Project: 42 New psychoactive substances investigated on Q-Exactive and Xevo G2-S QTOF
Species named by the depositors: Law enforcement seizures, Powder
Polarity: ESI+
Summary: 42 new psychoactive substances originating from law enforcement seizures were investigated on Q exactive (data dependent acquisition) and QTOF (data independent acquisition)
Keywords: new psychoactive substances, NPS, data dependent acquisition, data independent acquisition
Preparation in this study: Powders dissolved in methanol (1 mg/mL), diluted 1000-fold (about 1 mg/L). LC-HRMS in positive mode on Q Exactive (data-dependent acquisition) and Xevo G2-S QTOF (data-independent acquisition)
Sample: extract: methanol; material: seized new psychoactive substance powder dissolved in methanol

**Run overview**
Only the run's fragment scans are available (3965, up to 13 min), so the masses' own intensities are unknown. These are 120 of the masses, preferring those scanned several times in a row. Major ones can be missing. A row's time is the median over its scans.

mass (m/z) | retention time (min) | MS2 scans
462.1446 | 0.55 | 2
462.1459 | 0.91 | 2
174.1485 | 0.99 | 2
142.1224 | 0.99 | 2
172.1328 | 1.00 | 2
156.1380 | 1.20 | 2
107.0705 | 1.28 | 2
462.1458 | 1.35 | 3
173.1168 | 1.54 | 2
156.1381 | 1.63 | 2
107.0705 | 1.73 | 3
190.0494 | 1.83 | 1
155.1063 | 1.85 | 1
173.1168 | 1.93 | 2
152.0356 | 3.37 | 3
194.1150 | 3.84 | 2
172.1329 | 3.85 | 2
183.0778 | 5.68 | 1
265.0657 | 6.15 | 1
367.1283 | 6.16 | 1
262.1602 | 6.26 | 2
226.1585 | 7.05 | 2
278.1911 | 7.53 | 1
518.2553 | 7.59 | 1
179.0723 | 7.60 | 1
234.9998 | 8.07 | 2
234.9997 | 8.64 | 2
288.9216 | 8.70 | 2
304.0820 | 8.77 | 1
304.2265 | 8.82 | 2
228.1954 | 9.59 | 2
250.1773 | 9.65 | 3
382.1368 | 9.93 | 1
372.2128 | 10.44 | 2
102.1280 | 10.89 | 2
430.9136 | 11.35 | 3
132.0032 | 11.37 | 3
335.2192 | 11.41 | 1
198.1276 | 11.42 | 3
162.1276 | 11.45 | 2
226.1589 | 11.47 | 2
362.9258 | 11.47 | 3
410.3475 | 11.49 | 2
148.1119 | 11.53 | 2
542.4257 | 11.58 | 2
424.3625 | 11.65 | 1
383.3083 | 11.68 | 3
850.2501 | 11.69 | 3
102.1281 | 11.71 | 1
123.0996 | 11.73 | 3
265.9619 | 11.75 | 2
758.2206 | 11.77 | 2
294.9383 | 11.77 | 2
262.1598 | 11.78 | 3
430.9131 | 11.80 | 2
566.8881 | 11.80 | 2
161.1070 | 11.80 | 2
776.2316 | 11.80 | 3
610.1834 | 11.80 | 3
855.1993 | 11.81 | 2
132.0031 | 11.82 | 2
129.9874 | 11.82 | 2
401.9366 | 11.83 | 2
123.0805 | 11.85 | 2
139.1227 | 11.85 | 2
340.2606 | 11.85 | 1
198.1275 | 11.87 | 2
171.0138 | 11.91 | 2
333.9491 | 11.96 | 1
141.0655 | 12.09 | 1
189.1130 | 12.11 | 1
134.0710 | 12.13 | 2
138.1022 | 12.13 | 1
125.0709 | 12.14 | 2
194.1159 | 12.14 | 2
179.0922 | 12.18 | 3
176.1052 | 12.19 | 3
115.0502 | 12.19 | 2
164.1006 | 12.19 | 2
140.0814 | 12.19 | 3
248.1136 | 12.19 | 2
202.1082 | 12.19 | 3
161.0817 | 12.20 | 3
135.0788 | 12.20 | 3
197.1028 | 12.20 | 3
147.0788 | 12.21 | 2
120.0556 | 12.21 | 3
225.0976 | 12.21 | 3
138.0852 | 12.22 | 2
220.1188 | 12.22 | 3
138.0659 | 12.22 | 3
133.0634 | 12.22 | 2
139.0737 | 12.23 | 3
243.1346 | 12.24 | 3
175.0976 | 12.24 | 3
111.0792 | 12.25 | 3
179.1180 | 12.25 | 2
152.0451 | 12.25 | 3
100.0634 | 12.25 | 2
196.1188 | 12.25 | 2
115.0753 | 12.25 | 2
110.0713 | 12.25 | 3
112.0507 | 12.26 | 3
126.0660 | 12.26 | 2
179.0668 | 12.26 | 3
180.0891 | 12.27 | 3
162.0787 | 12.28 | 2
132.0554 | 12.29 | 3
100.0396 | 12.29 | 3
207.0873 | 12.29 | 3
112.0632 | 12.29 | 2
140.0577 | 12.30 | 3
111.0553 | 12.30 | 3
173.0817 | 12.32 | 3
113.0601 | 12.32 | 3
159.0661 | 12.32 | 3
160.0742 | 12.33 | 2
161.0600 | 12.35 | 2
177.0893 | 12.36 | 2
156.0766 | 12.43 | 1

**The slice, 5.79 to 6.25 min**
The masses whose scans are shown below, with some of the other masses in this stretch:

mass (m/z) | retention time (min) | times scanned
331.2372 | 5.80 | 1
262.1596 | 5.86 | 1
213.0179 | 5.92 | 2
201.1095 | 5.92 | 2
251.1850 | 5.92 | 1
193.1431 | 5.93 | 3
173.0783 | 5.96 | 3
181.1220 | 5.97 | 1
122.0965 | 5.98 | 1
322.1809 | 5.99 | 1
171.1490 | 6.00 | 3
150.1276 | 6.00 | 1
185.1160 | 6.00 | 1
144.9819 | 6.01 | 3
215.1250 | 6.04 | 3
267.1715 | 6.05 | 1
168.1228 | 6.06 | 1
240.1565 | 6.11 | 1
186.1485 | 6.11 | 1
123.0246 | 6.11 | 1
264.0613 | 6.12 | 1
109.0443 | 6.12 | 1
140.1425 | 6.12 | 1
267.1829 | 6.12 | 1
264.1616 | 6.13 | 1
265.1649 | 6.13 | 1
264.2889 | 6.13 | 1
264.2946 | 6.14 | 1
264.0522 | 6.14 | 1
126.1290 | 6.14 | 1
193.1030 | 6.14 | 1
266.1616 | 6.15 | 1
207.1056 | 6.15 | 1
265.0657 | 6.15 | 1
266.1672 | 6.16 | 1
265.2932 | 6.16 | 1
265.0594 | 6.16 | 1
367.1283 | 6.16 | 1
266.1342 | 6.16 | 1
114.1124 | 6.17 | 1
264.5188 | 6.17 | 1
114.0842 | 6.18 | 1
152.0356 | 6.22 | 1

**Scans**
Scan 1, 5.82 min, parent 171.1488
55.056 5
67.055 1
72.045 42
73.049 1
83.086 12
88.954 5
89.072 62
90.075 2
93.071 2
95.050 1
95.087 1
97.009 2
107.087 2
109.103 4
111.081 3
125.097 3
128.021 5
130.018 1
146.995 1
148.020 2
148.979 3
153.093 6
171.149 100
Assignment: C9H19N2O+; most likely C9H18N2O as [M+H]+. No structure assigned.
Structure candidates for C9H18N2O [M+H]+, most likely first: 3-Cyclohexyl-1,1-dimethylurea, CN(C)C(=O)NC1CCCCC1 (0.49); not listed (0.51)

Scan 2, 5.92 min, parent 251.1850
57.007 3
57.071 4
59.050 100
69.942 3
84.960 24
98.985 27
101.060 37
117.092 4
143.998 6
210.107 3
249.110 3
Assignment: C12H27O5+; most likely C12H26O5 as [M+H]+. No structure assigned.
Structure candidates for C12H26O5 [M+H]+, most likely first: Tetrapropylene glycol, CC(O)COC(C)COC(C)COC(C)CO (0.22); CC(O)COC(C)COCC(C)OCC(C)O (0.04); not listed (0.74)

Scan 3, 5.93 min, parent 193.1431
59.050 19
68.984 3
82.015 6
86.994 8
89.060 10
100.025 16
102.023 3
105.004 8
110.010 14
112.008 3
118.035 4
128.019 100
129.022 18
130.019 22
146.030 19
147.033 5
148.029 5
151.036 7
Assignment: Tentative composition C12H18NO+. The selected precursor is its M+1 isotope peak.

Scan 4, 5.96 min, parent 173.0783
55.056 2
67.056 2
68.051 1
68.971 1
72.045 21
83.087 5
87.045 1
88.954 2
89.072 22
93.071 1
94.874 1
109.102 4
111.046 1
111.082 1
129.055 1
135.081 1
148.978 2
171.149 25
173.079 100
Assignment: Tentative composition C6H14NaO4+. The call may need more than this one scan.

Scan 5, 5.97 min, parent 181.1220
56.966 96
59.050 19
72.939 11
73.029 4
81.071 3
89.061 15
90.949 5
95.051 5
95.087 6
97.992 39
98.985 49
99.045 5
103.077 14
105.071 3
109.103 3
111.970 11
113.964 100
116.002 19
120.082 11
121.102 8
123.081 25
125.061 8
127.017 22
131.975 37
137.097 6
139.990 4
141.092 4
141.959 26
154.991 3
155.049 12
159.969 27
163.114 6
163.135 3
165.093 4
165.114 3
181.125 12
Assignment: Fragments with one fitting formula: 121.102 C9H13+, 120.082 C8H10N+, 103.077 C5H11O2+, 89.061 C4H9O2+, 59.050 C3H7O+.

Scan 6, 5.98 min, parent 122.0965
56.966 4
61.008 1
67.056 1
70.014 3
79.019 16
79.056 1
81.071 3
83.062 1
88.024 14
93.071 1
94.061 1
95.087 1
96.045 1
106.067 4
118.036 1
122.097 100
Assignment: C8H12N+; most likely C8H11N as [M+H]+. No structure assigned.

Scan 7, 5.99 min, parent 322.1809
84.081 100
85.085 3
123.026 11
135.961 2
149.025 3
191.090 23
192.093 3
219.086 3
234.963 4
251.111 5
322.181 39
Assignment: Fragments with one fitting formula: 84.081 C5H10N+. Formula candidates: C18H28NO2S+, score 0.10.

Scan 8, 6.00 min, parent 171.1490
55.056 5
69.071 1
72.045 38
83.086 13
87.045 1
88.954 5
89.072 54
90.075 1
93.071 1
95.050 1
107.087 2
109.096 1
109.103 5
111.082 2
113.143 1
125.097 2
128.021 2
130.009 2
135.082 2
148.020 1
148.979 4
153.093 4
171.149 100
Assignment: C9H19N2O+; most likely C9H18N2O as [M+H]+. No structure assigned.
Structure candidates for C9H18N2O [M+H]+, most likely first: 3-Cyclohexyl-1,1-dimethylurea, CN(C)C(=O)NC1CCCCC1 (0.49); not listed (0.51)

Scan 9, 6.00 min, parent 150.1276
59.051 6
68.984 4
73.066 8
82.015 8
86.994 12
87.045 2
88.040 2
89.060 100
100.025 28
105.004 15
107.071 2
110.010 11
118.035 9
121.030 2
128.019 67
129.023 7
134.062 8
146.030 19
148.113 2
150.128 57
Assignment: No confident match or formula.

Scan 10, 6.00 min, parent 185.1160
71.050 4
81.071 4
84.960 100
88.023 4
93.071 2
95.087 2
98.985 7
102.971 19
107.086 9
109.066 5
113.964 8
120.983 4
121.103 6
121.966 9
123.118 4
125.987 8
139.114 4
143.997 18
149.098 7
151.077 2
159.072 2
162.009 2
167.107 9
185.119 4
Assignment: Tentative composition C10H17O3+. The call may need more than this one scan. Some main peaks are unassigned, so the spectrum may be mixed.

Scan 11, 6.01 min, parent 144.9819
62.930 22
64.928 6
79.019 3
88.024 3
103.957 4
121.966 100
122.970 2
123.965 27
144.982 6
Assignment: Reads as inorganic or metal-containing ion.

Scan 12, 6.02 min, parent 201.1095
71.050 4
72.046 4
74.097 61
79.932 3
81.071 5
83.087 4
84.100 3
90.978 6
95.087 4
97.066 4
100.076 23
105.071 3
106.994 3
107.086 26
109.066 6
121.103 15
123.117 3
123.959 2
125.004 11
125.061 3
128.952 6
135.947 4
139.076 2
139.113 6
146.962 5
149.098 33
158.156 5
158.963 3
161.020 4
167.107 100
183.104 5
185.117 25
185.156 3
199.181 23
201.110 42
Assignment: Tentative composition C8H18NaO4+. Another ion of the same compound would help confirm this. Some main peaks are unassigned, so the spectrum may be mixed.

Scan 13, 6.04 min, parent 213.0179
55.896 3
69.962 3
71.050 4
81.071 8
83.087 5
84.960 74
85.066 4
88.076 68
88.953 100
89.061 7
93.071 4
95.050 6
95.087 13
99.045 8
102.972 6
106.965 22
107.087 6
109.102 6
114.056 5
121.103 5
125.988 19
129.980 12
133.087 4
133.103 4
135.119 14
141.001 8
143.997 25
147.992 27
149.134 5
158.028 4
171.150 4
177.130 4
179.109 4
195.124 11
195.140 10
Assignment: Fragments with one fitting formula: 99.045 C5H7O2+, 89.061 C4H9O2+.

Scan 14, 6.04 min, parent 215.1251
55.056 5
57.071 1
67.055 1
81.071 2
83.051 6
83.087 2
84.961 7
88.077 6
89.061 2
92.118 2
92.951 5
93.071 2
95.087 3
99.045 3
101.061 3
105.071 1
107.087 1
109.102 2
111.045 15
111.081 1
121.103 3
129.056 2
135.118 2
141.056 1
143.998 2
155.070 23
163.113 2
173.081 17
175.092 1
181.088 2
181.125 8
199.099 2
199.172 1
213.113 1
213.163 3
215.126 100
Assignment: Fragments with one fitting formula: 89.061 C4H9O2+, 57.071 C4H9+.

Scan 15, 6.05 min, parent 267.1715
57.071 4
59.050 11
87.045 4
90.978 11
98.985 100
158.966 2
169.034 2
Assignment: [M+H]+ of C12H27O4P; best candidate, uncertain: Tributyl phosphate, CCCCOP(=O)(OCCCC)OCCCC.
Structure candidates for C12H27O4P [M+H]+, most likely first: Tributyl phosphate, CCCCOP(=O)(OCCCC)OCCCC (0.63); Triisobutyl phosphate, CC(C)COP(=O)(OCC(C)C)OCC(C)C (0.06); not listed (0.31)

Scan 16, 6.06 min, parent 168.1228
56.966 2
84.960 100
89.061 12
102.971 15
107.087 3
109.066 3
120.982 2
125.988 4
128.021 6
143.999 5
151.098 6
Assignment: Fragment formulas: 151.098 C6H15O4+, 89.061 C4H9O2+. Ion formula C6H18NO4+; adduct and structure open. Some main peaks are unassigned, so the spectrum may be mixed.

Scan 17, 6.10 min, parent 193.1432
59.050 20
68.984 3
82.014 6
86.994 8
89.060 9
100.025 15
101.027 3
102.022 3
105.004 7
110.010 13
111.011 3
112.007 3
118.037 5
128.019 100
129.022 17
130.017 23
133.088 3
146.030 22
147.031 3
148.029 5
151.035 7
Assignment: Tentative composition C12H18NO+. The selected precursor is its M+1 isotope peak.

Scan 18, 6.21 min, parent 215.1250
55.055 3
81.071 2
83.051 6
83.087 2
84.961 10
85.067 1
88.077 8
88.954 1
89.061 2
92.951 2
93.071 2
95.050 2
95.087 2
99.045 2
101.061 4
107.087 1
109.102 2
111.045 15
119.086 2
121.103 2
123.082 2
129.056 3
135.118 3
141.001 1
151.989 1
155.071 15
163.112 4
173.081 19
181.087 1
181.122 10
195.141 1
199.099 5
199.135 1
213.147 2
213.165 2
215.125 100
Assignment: Fragments with one fitting formula: 123.082 C8H11O+, 89.061 C4H9O2+, 85.067 C5H9O+.

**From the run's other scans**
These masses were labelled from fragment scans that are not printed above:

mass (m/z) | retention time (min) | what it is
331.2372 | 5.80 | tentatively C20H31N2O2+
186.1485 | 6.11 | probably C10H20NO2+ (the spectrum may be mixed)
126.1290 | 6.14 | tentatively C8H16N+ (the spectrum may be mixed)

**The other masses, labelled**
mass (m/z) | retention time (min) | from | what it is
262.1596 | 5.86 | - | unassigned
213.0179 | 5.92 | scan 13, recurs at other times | unassigned (perhaps background, or a peak's tail)
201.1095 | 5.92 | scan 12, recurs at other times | tentatively C8H18NaO4+ (the spectrum may be mixed) (perhaps background, or a peak's tail)
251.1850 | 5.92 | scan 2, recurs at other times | probably C12H26O5 [M+H]+ (perhaps background, or a peak's tail)
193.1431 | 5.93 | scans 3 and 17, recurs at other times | perhaps an isotope peak of C12H18NO+ (perhaps background, or a peak's tail)
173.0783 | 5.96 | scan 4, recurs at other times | tentatively C6H14NaO4+ (perhaps background, or a peak's tail)
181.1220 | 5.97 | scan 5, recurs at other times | unassigned (perhaps background, or a peak's tail)
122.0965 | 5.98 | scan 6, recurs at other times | probably C8H11N [M+H]+ (perhaps background, or a peak's tail)
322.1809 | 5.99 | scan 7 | unassigned
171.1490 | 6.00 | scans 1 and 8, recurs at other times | probably C9H18N2O [M+H]+ (perhaps background, or a peak's tail)
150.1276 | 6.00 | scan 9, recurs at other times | unassigned (perhaps background, or a peak's tail)
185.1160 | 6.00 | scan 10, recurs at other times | tentatively C10H17O3+ (the spectrum may be mixed) (perhaps background, or a peak's tail)
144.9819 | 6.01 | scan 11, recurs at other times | probably an inorganic or metal-containing ion (perhaps background, or a peak's tail)
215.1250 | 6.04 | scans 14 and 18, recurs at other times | unassigned (perhaps background, or a peak's tail)
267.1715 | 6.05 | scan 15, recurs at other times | tentatively Tributyl phosphate, C12H27O4P [M+H]+, usually a lab contaminant (perhaps background, or a peak's tail)
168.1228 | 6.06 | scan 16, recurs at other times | probably C6H18NO4+ (the spectrum may be mixed) (perhaps background, or a peak's tail)
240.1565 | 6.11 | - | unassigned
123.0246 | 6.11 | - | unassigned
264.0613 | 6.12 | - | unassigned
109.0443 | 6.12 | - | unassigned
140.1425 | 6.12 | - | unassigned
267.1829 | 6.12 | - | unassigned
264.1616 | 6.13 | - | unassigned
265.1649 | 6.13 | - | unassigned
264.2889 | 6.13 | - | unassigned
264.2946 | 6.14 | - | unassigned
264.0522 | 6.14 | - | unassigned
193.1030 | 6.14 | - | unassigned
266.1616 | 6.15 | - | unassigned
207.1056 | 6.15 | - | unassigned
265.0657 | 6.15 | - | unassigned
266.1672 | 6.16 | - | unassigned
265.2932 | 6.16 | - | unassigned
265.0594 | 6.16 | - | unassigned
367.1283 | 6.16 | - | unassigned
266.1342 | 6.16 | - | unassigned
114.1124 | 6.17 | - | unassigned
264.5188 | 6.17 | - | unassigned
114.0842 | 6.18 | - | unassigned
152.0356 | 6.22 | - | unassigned